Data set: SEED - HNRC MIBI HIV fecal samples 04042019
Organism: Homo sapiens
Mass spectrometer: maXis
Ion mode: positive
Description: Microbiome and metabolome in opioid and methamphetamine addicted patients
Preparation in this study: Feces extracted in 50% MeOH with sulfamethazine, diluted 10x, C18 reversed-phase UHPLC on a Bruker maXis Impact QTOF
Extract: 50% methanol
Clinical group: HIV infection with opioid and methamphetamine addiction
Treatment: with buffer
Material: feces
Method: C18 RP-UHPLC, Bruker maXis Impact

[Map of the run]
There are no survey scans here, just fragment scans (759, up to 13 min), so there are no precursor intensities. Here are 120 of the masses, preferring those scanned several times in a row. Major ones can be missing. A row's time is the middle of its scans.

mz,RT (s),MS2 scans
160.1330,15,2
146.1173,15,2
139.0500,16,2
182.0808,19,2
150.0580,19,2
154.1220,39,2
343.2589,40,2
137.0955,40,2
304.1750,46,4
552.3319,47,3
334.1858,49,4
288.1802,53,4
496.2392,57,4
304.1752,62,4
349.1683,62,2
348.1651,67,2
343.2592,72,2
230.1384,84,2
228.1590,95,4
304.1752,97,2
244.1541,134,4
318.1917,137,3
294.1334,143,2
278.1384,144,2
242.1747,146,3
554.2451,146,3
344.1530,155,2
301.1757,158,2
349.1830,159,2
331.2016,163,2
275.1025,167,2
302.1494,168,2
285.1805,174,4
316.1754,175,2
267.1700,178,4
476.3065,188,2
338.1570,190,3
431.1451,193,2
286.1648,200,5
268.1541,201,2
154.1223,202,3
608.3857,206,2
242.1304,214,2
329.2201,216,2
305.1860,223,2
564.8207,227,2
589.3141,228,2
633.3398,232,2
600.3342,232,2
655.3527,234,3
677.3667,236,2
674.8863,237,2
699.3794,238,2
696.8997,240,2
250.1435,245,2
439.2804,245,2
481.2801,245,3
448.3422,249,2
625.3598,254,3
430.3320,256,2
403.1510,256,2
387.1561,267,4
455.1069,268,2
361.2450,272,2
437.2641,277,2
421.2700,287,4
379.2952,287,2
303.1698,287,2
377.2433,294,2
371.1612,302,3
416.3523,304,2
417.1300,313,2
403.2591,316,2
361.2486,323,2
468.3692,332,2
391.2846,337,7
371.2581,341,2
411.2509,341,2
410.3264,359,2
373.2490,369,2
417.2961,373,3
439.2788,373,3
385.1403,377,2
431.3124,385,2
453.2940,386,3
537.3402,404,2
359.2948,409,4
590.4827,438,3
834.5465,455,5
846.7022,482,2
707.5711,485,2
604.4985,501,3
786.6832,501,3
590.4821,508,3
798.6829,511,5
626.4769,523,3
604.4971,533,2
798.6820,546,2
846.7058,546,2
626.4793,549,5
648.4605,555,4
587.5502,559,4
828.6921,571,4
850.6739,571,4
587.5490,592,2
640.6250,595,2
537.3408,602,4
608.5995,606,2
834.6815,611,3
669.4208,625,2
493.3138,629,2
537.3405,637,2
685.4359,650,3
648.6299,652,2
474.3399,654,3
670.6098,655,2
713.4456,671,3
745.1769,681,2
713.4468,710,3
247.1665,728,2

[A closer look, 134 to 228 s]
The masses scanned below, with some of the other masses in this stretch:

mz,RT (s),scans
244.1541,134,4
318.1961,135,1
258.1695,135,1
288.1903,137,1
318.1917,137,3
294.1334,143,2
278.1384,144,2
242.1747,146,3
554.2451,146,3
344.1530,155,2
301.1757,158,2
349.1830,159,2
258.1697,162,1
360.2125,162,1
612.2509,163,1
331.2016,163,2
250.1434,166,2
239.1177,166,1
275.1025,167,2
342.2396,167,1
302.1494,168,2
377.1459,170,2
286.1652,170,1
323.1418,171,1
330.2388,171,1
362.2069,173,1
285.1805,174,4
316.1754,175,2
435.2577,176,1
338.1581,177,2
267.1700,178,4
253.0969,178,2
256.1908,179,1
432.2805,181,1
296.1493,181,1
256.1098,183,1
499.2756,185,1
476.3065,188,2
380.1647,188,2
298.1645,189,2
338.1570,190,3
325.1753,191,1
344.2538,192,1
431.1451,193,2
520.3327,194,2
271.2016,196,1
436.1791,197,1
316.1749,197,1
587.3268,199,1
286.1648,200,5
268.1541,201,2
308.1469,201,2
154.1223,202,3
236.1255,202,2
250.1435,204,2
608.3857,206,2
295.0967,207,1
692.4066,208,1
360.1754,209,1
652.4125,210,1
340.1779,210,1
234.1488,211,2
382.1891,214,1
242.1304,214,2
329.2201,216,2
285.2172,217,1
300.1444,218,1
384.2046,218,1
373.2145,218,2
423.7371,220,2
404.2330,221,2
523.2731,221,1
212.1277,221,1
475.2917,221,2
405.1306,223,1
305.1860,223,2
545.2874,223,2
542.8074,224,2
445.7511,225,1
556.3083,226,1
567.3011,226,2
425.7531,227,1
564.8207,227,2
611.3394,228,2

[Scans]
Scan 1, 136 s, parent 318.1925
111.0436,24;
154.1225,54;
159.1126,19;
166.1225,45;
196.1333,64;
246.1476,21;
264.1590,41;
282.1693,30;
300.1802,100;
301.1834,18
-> Likely formula C15H27NO6 ([M+H]+, ion C15H28NO6+). (p = 0.94).
Assigned peaks:
  300.1802: C15H26NO5+ (H2O lost)
  282.1693: C15H24NO4+ (2 H2O lost)
  264.1590: C15H22NO3+ (3 H2O lost)
  246.1476: C15H20NO2+
  196.1333: C11H18NO2+
  166.1225: C10H16NO+
  154.1225: C9H16NO+
  111.0436: C6H7O2+

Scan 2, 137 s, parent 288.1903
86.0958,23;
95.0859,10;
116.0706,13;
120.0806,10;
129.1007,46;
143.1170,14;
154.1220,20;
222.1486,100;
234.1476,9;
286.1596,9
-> Small ions: 116.0706 C5H10NO2+, 95.0859 C7H11+, 86.0958 C5H12N+. Often a marker: 86.0958 (leucine or isoleucine immonium); isomers are possible. Formula: undetermined. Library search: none.

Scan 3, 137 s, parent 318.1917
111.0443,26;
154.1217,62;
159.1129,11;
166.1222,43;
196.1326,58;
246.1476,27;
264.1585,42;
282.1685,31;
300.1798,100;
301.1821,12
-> Likely formula C15H27NO6 ([M+H]+, ion C15H28NO6+). (p = 0.95).
Assigned peaks:
  300.1798: C15H26NO5+ (H2O lost)
  282.1685: C15H24NO4+ (2 H2O lost)
  264.1585: C15H22NO3+ (3 H2O lost)
  246.1476: C15H20NO2+
  196.1326: C11H18NO2+
  166.1222: C10H16NO+
  154.1217: C9H16NO+
  111.0443: C6H7O2+

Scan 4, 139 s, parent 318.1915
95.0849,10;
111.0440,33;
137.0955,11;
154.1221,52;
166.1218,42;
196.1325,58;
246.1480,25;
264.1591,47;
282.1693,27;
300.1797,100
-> Likely formula C15H27NO6 ([M+H]+, ion C15H28NO6+). (p = 0.96).
Assigned peaks:
  300.1797: C15H26NO5+ (H2O lost)
  282.1693: C15H24NO4+ (2 H2O lost)
  264.1591: C15H22NO3+ (3 H2O lost)
  246.1480: C15H20NO2+
  196.1325: C11H18NO2+
  166.1218: C10H16NO+
  154.1221: C9H16NO+
  137.0955: C9H13O+
  111.0440: C6H7O2+
  95.0849: C7H11+

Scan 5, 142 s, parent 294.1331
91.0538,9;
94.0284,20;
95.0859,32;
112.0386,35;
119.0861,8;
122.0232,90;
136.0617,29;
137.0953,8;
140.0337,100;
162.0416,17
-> Likely formula C15H19NO5 ([M+H]+, ion C15H20NO5+). (p = 0.92).
Assigned peaks:
  140.0337: C6H6NO3+
  137.0953: C9H13O+
  122.0232: C6H4NO2+
  119.0861: C9H11+
  112.0386: C5H6NO2+
  95.0859: C7H11+
  94.0284: C5H4NO+
  91.0538: C7H7+

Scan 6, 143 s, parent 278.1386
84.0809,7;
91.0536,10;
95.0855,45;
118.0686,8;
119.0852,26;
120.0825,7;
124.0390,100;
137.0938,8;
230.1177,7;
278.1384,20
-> Composition C15H20NO4+; not identified further. (p = 0.95).
Assigned peaks:
  278.1384: precursor
  230.1177: C14H16NO2+ (CH4O2 lost)
  124.0390: C6H6NO2+
  119.0852: C9H11+
  95.0855: C7H11+
  91.0536: C7H7+
  84.0809: C5H10N+

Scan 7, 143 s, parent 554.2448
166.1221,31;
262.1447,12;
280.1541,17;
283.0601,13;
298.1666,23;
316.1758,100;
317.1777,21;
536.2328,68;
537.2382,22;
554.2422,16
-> Formula only (level 4): C26H29F2N9O3, [M+H]+.
Assigned peaks:
  554.2422: precursor
  536.2328: C26H28F2N9O2+ (H2O lost)
  280.1541: C16H18N5+
  166.1221: C10H16NO+

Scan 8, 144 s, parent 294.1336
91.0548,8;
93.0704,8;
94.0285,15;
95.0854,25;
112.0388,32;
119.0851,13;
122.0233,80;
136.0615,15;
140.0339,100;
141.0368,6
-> Likely formula C15H19NO5 ([M+H]+, ion C15H20NO5+). (p = 0.92).
Assigned peaks:
  140.0339: C6H6NO3+
  122.0233: C6H4NO2+
  119.0851: C9H11+
  112.0388: C5H6NO2+
  95.0854: C7H11+
  94.0285: C5H4NO+
  93.0704: C7H9+
  91.0548: C7H7+

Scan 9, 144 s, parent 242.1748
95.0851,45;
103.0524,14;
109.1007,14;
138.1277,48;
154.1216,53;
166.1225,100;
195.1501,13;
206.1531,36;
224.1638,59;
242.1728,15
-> Likely formula C13H23NO3 ([M+H]+, ion C13H24NO3+). (p = 0.78).
Assigned peaks:
  242.1728: precursor
  224.1638: C13H22NO2+ (H2O lost)
  206.1531: C13H20NO+ (2 H2O lost)
  166.1225: C10H16NO+ (C3H8O2 lost)
  154.1216: C9H16NO+ (C4H8O2 lost)
  138.1277: C9H16N+
  109.1007: C8H13+
  95.0851: C7H11+

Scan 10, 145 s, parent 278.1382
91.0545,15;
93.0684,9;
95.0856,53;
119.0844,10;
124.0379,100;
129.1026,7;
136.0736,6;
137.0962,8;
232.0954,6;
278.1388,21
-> Tentative composition C15H20NO4+. This ion alone may not settle the call.

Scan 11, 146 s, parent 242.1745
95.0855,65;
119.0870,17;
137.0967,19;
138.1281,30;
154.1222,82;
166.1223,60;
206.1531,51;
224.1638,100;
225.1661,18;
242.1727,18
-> Likely formula C13H23NO3 ([M+H]+, ion C13H24NO3+). (p = 0.81).
Assigned peaks:
  242.1727: precursor
  224.1638: C13H22NO2+ (H2O lost)
  206.1531: C13H20NO+ (2 H2O lost)
  166.1223: C10H16NO+ (C3H8O2 lost)
  154.1222: C9H16NO+ (C4H8O2 lost)
  138.1281: C9H16N+
  137.0967: C9H13O+
  95.0855: C7H11+

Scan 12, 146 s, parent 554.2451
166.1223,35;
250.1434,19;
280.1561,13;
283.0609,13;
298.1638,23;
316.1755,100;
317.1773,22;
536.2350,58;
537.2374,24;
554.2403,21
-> Neutral losses: H2O to 536.2350. Formula: undetermined. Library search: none.

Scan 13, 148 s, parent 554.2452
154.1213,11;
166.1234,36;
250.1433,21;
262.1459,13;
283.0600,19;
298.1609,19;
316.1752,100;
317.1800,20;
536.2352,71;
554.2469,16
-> Formula only (level 4): C26H32FN9O2S, [M+H]+.
Assigned peaks:
  554.2469: precursor
  536.2352: C26H31FN9OS+ (H2O lost)
  262.1459: C13H17FN5+
  250.1433: C7H20N7OS+
  166.1234: C7H17FNO2+

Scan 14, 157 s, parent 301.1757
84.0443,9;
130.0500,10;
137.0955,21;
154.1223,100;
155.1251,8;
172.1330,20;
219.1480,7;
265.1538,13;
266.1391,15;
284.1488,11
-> Likely formula C14H24N2O5 ([M+H]+, ion C14H25N2O5+). (p = 0.99).
Assigned peaks:
  284.1488: C14H22NO5+ (NH3 lost)
  266.1391: C14H20NO4+ (H2O + NH3 lost)
  265.1538: C14H21N2O3+ (2 H2O lost)
  219.1480: C13H19N2O+
  172.1330: C9H18NO2+
  154.1223: C9H16NO+
  137.0955: C9H13O+
  130.0500: C5H8NO3+
  84.0443: C4H6NO+
Candidates for C14H24N2O5 [M+H]+, with the chance of each:
  NC(CCC(=O)NCC1(CC(=O)O)CCCCC1)C(=O)O (in silico) 0.22
  not listed 0.78

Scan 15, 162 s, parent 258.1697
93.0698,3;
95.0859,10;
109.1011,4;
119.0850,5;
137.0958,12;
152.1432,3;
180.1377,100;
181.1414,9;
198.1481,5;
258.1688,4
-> Likely formula C13H23NO4 ([M+H]+, ion C13H24NO4+). (p = 0.99).
Assigned peaks:
  258.1688: precursor
  198.1481: C11H20NO2+ (C2H4O2 lost)
  180.1377: C11H18NO+ (C2H6O3 lost)
  137.0958: C9H13O+
  119.0850: C9H11+
  95.0859: C7H11+
Candidates for C13H23NO4 [M+H]+, with the chance of each:
  COC(=O)C(C)NCC1(CC(=O)O)CCCCC1 (in silico) 0.19
  not listed 0.81

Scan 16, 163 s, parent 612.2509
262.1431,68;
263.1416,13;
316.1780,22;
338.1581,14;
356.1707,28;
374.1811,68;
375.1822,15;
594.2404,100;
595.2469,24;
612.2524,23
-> C33H32F2N7O3+ fits the precursor's mass; [M+H]+ of C33H31F2N7O3. Structure not assigned.
Assigned peaks:
  612.2524: precursor
  595.2469: C33H31F2N7O2+•
  594.2404: C33H30F2N7O2+ (H2O lost)
  374.1811: C21H24F2N2O2+•
  356.1707: C18H22N5O3+
  338.1581: C21H20F2N2+•
  316.1780: C13H23FN5O3+

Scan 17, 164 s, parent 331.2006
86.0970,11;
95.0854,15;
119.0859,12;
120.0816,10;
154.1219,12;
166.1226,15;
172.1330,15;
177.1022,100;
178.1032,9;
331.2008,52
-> Small ions: 172.1330 C9H18NO2+, 166.1226 C10H16NO+, 119.0859 C9H11+, 95.0854 C7H11+, 86.0970 C5H12N+. Tentative formulas, best first: C19H27N2O3+, score 0.30. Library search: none.

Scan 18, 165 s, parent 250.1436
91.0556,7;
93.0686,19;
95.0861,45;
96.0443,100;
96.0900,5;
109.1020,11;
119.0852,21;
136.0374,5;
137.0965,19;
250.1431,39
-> Composition C14H20NO3+; not identified further. (p = 0.99).
Assigned peaks:
  250.1431: precursor
  137.0965: C9H13O+
  119.0852: C9H11+
  109.1020: C8H13+
  96.0443: C5H6NO+
  95.0861: C7H11+

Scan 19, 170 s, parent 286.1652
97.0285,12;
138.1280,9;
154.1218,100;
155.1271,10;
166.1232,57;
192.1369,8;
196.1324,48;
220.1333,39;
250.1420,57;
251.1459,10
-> Likely formula C14H23NO5 ([M+H]+, ion C14H24NO5+). (p = 0.95).
Assigned peaks:
  220.1333: C13H18NO2+
  196.1324: C11H18NO2+ (C3H6O3 lost)
  166.1232: C10H16NO+
  154.1218: C9H16NO+
  138.1280: C9H16N+
  97.0285: C5H5O2+
Candidates, with the chance of each:
  O=C1CC2(CCCCC2)CN1C1OC(CO)C(O)C1O as [M+H]+ (in silico) 0.12
  CC(C)CC1CC(=O)N(CC2(O)OCC(O)C(O)C2O)C1 as [M+H-H2O]+ 0.03
  not listed 0.85

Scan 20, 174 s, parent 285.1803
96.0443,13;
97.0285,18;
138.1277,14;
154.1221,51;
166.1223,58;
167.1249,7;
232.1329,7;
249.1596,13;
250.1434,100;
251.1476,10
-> Composition C14H25N2O4+; not identified further. (p = 0.95).
Assigned peaks:
  250.1434: C14H20NO3+ (H2O + NH3 lost)
  249.1596: C14H21N2O2+ (2 H2O lost)
  232.1329: C14H18NO2+ (2 H2O + NH3 lost)
  166.1223: C10H16NO+
  154.1221: C9H16NO+
  138.1277: C9H16N+
  97.0285: C5H5O2+
  96.0443: C5H6NO+

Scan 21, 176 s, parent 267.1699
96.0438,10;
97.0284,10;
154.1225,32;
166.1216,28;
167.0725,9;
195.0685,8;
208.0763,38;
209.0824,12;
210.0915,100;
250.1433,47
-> Tentative composition C14H23N2O3+. Some main peaks are unassigned, so the spectrum may be mixed.

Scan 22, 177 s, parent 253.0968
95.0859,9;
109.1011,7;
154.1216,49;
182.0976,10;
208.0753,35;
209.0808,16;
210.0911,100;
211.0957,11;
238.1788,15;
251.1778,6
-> Neutral losses: HNCO to 210.0911, CH3NO to 208.0753. Small ions: 109.1011 C8H13+, 95.0859 C7H11+. Tentative formulas, best first: C7H17N4O4S+, score 0.21. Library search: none.

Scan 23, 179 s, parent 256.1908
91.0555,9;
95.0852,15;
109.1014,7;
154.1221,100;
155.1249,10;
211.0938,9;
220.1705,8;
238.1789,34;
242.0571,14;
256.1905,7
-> Tentative composition C14H26NO3+. This spectrum alone may not be enough to confirm it. (p = 0.58).
Assigned peaks:
  256.1905: precursor
  238.1789: C14H24NO2+ (H2O lost)
  154.1221: C9H16NO+
  109.1014: C8H13+
  95.0852: C7H11+

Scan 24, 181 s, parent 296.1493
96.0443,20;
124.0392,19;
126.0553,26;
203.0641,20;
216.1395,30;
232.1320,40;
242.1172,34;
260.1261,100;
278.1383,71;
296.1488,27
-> Tentative composition C15H22NO5+. (p = 0.89).
Assigned peaks:
  296.1488: precursor
  278.1383: C15H20NO4+ (H2O lost)
  242.1172: C15H16NO2+ (3 H2O lost)
  232.1320: C14H18NO2+ (CH2O2 + H2O lost)
  126.0553: C6H8NO2+
  124.0392: C6H6NO2+
  96.0443: C5H6NO+

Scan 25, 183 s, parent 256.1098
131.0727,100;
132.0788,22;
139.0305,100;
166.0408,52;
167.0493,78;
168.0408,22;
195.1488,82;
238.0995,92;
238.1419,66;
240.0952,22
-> [M+H]+ of C13H18ClNO2; best candidate, uncertain: Radafaxine, CC1NC(C)(C)COC1(O)c1cccc(Cl)c1. (p = 0.57).
Assigned peaks:
  238.0995: C13H17ClNO+ (H2O lost)
  167.0493: C9H10ClN+•
  166.0408: C9H9ClN+ (C4H10O2 lost)
  139.0305: C8H8Cl+
  131.0727: C9H9N+•
Candidates for C13H18ClNO2 [M+H]+, with the chance of each:
  Radafaxine, CC1NC(C)(C)COC1(O)c1cccc(Cl)c1 0.57
  hydroxybupropion, CC(NC(C)(C)CO)C(=O)c1cccc(Cl)c1 0.21
  2-(4-chlorophenyl)-3,5,5-trimethylmorpholin-2-ol, CC1NC(C)(C)COC1(O)c1ccc(Cl)cc1 0.06
  not listed 0.16

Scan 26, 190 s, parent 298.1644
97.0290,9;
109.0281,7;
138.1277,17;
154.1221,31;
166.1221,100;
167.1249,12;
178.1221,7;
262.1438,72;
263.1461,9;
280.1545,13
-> Composition C15H24NO5+; not identified further. (p = 0.95).
Assigned peaks:
  280.1545: C15H22NO4+ (H2O lost)
  262.1438: C15H20NO3+ (2 H2O lost)
  178.1221: C11H16NO+
  166.1221: C10H16NO+
  154.1221: C9H16NO+
  138.1277: C9H16N+
  109.0281: C6H5O2+
  97.0290: C5H5O2+

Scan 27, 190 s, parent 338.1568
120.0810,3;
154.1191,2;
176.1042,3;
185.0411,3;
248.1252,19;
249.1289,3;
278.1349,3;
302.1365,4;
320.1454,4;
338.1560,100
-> Likely formula C15H25NO6 ([M+Na]+, ion C15H25NNaO6+). (p = 0.89).
Assigned peaks:
  338.1560: precursor
  320.1454: C15H23NNaO5+ (H2O lost)
  278.1349: C13H21NNaO4+ (C2H4O2 lost)
  248.1252: C12H19NNaO3+ (C3H6O3 lost)
  185.0411: C6H10NaO5+
  176.1042: C9H15NNaO+
  154.1191: C7H17NNaO+
  120.0810: C8H10N+

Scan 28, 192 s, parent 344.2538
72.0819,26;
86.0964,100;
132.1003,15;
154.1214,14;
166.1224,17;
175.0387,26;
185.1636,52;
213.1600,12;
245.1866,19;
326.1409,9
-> Composition C17H34N3O4+; not identified further. (p = 0.97).
Assigned peaks:
  245.1866: C12H25N2O3+ (C5H9NO lost)
  213.1600: C11H21N2O2+
  185.1636: C10H21N2O+
  175.0387: C10H7O3+
  166.1224: C10H16NO+
  86.0964: C5H12N+
Candidates for C17H33N3O4 [M+H]+, with the chance of each:
  Leu-Val-Ile, CCC(C)C(NC(=O)C(NC(=O)C(N)CC(C)C)C(C)C)C(=O)O 0.15
  Val-Ile-Leu, CCC(C)C(NC(=O)C(N)C(C)C)C(=O)NC(CC(C)C)C(=O)O 0.08
  Val-Ile-Ile, CCC(C)C(NC(=O)C(NC(=O)C(N)C(C)C)C(C)CC)C(=O)O 0.06
  Leu-Val-Leu, CC(C)CC(N)C(=O)NC(C(=O)NC(CC(C)C)C(=O)O)C(C)C 0.05
  CCCC(N)C(=O)NC(C(=O)NC(C(=O)O)C(C)CC)C(C)CC (in silico) 0.04
  not listed 0.62

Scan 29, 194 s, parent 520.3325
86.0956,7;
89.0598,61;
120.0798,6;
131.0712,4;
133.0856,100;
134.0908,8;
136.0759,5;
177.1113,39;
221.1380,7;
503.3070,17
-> Composition C22H50NO12+; not identified further. (p = 0.98).
Assigned peaks:
  503.3070: C22H47O12+ (NH3 lost)
  221.1380: C10H21O5+
  177.1113: C8H17O4+
  133.0856: C6H13O3+
  89.0598: C4H9O2+

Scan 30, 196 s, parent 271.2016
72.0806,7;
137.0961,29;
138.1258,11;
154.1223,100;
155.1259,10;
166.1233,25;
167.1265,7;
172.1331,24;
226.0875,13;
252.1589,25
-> Tentative composition C14H27N2O3+. (p = 0.57).
Assigned peaks:
  172.1331: C9H18NO2+ (C5H9NO lost)
  166.1233: C10H16NO+
  154.1223: C9H16NO+
  137.0961: C9H13O+
  72.0806: C4H10N+

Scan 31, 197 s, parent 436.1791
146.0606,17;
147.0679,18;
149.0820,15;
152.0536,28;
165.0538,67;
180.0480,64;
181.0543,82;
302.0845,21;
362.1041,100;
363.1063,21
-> Tentative composition C22H30NO6S+. (p = 0.68).
Assigned peaks:
  362.1041: C18H20NO5S+ (C4H10O lost)
  302.0845: C16H16NO3S+
  180.0480: C9H10NOS+
  165.0538: C9H9O3+
  152.0536: C8H10NS+
  147.0679: C9H9NO+•
  146.0606: C9H8NO+

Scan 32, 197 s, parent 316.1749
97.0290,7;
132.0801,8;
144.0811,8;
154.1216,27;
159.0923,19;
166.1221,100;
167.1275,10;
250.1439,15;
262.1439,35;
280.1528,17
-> Likely formula C15H25NO6 ([M+H]+, ion C15H26NO6+). (p = 0.82).
Assigned peaks:
  280.1528: C15H22NO4+ (2 H2O lost)
  262.1439: C15H20NO3+ (3 H2O lost)
  250.1439: C14H20NO3+
  166.1221: C10H16NO+
  154.1216: C9H16NO+
  144.0811: C10H10N+
  132.0801: C9H10N+
  97.0290: C5H5O2+
Candidates for C15H25NO6 [M+H]+, with the chance of each:
  O=C(CN1CC2(CCCCC2)CC1=O)C(O)C(O)C(O)CO (in silico) 0.15
  not listed 0.85

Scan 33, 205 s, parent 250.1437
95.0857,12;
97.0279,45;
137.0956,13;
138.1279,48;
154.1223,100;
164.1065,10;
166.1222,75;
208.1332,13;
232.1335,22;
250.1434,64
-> Composition C14H20NO3+; not identified further. (p = 0.99).
Assigned peaks:
  250.1434: precursor
  232.1335: C14H18NO2+ (H2O lost)
  208.1332: C12H18NO2+ (C2H2O lost)
  166.1222: C10H16NO+ (C4H4O2 lost)
  164.1065: C10H14NO+ (C4H6O2 lost)
  154.1223: C9H16NO+ (C5H4O2 lost)
  138.1279: C9H16N+
  137.0956: C9H13O+
  97.0279: C5H5O2+
  95.0857: C7H11+

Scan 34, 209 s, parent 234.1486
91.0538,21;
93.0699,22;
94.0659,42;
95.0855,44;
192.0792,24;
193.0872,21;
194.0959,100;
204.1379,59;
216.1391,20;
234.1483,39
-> Tentative composition C14H20NO2+. This spectrum alone may not be enough to confirm it. (p = 0.82).
Assigned peaks:
  234.1483: precursor
  204.1379: C13H18NO+ (CH2O lost)
  95.0855: C7H11+
  94.0659: C6H8N+
  93.0699: C7H9+
  91.0538: C7H7+

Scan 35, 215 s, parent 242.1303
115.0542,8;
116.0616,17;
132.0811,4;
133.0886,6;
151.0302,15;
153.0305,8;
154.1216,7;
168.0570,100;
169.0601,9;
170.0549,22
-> [M+H]+ of C13H20ClNO: threo-Dihydrobupropion, CC(NC(C)(C)C)C(O)c1cccc(Cl)c1. (p = 0.91).
Assigned peaks:
  168.0570: C9H11ClN+ (C4H10O lost)
  154.1216: C9H16NO+ (C4H5Cl lost)
  132.0811: C9H10N+
  116.0616: C9H8+•
  115.0542: C9H7+
Candidates for C13H20ClNO [M+H]+, with the chance of each:
  threo-Dihydrobupropion, CC(NC(C)(C)C)C(O)c1cccc(Cl)c1 0.91
  not listed 0.09

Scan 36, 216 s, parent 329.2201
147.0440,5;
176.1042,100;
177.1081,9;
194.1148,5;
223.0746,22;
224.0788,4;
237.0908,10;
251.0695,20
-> Composition C18H30N2NaO2+; not identified further. (p = 0.98).
Assigned peaks:
  194.1148: C9H17NNaO2+
  176.1042: C9H15NNaO+
  147.0440: C9H7O2+

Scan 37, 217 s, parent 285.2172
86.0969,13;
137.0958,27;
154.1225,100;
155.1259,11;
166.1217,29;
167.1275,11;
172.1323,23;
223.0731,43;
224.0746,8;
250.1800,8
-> Likely formula C15H28N2O3 ([M+H]+, ion C15H29N2O3+). (p = 0.79).
Assigned peaks:
  250.1800: C15H24NO2+ (H2O + NH3 lost)
  172.1323: C9H18NO2+
  166.1217: C10H16NO+
  154.1225: C9H16NO+
  137.0958: C9H13O+
  86.0969: C5H12N+

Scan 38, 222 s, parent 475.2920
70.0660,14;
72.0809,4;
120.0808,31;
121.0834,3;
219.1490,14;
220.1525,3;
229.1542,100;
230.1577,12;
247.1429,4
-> Composition C25H39N4O5+; not identified further. (p = 1.00).
Assigned peaks:
  229.1542: C11H21N2O3+
  219.1490: C13H19N2O+
  120.0808: C8H10N+
  72.0809: C4H10N+
  70.0660: C4H8N+

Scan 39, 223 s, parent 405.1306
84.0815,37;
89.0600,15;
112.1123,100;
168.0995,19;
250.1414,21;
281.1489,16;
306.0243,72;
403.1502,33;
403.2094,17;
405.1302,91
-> Small ions: 112.1123 C7H14N+, 89.0600 C4H9O2+. Often a marker: 89.0600 (polyethylene glycol unit); isomers are possible. Formula: undetermined. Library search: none.

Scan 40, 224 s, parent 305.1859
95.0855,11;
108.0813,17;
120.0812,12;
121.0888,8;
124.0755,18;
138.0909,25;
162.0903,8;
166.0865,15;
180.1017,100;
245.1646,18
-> Composition C17H25N2O3+; not identified further. (p = 0.98).
Assigned peaks:
  245.1646: C15H21N2O+ (C2H4O2 lost)
  180.1017: C10H14NO2+
  166.0865: C9H12NO2+
  162.0903: C10H12NO+
  138.0909: C8H12NO+
  124.0755: C7H10NO+
  120.0812: C8H10N+
  108.0813: C7H10N+
  95.0855: C7H11+

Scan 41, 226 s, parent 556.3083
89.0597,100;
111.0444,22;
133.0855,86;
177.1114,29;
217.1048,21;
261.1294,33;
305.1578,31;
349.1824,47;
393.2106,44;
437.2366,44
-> Small ions: 111.0444 C6H7O2+, 89.0597 C4H9O2+. Often a marker: 89.0597 (polyethylene glycol unit); isomers are possible. Formula: undetermined. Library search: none.

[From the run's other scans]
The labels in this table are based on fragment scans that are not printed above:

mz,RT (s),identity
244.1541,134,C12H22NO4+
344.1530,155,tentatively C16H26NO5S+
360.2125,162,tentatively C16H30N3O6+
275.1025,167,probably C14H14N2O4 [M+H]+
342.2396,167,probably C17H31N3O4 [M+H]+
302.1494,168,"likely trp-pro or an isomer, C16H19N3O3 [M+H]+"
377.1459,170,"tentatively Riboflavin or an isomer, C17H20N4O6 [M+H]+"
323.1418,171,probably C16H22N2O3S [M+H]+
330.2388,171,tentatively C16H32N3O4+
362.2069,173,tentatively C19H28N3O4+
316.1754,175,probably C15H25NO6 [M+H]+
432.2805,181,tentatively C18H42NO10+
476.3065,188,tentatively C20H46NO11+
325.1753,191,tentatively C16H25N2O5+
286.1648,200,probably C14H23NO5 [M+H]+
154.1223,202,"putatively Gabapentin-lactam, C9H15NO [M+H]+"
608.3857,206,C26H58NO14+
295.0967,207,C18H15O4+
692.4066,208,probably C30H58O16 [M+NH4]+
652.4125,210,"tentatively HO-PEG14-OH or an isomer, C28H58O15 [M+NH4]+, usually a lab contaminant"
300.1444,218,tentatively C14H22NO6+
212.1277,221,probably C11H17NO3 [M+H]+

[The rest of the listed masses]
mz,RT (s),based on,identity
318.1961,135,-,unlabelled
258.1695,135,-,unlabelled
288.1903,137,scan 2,unlabelled
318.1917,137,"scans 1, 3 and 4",probably C15H27NO6 [M+H]+
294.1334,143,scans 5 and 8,probably C15H19NO5 [M+H]+
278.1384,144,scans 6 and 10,C15H20NO4+
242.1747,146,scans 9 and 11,probably C13H23NO3 [M+H]+
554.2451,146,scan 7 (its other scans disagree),probably C26H29F2N9O3 [M+H]+
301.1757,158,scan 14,probably C14H24N2O5 [M+H]+
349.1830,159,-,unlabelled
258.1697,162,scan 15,probably C13H23NO4 [M+H]+
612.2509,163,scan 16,probably C33H31F2N7O3 [M+H]+
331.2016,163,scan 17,unlabelled
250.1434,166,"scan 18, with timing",probably [M+H-2H2O]+ of the molecule that gives 286.1652 (C14H23NO5)
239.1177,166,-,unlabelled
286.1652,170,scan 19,probably C14H23NO5 [M+H]+
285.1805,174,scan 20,C14H25N2O4+
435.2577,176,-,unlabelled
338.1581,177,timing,probably [M+Na]+ of the molecule that gives 316.1754 (C15H25NO6)
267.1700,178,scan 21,tentatively C14H23N2O3+ (the spectrum may be mixed)
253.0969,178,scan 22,unlabelled
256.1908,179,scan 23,tentatively C14H26NO3+
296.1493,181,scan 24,tentatively C15H22NO5+
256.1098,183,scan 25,"tentatively Radafaxine, C13H18ClNO2 [M+H]+"
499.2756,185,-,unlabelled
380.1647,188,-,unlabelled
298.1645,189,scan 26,C15H24NO5+
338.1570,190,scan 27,probably C15H25NO6 [M+Na]+
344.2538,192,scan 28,C17H34N3O4+
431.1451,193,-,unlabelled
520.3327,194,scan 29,C22H50NO12+
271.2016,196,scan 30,tentatively C14H27N2O3+
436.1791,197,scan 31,tentatively C22H30NO6S+
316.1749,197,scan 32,probably C15H25NO6 [M+H]+
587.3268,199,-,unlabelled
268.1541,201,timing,probably [M+H-H2O]+ of the molecule that gives 286.1648 (C14H23NO5)
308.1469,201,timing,probably [M+Na]+ of the molecule that gives 286.1648 (C14H23NO5)
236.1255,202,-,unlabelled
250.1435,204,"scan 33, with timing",probably [M+H-2H2O]+ of the molecule that gives 286.1648 (C14H23NO5)
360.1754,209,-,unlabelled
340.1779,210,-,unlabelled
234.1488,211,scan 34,tentatively C14H20NO2+
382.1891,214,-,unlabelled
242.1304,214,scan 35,"threo-Dihydrobupropion, C13H20ClNO [M+H]+"
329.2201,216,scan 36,C18H30N2NaO2+
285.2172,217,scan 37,probably C15H28N2O3 [M+H]+
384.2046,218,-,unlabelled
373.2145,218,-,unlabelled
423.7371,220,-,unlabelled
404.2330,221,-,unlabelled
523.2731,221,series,"likely a PEG-type polymer or detergent, one of a series 44.026 Da apart in neutral mass"
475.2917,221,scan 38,C25H39N4O5+
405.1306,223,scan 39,unlabelled
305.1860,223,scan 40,C17H25N2O3+
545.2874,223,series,"likely a PEG-type polymer or detergent, one of a series 44.026 Da apart in neutral mass"
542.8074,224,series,"likely a PEG-type polymer or detergent, one of a series 44.026 Da apart in neutral mass"
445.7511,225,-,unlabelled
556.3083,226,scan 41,unlabelled
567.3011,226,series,"likely a PEG-type polymer or detergent, one of a series 44.026 Da apart in neutral mass"
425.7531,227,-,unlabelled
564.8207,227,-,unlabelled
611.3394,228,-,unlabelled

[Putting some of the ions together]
- At 170 s, 2 masses probably come from one molecule, C14H23NO5: 286.1652 [M+H]+ and 250.1434 [M+H-2H2O]+.
- At 175 s, 2 masses probably come from one molecule, C15H25NO6: 316.1754 [M+H]+ and 338.1581 [M+Na]+.
- At 200 s, 4 masses probably come from one molecule, C14H23NO5: 286.1648 [M+H]+, 308.1469 [M+Na]+, 268.1541 [M+H-H2O]+ and 250.1435 [M+H-2H2O]+.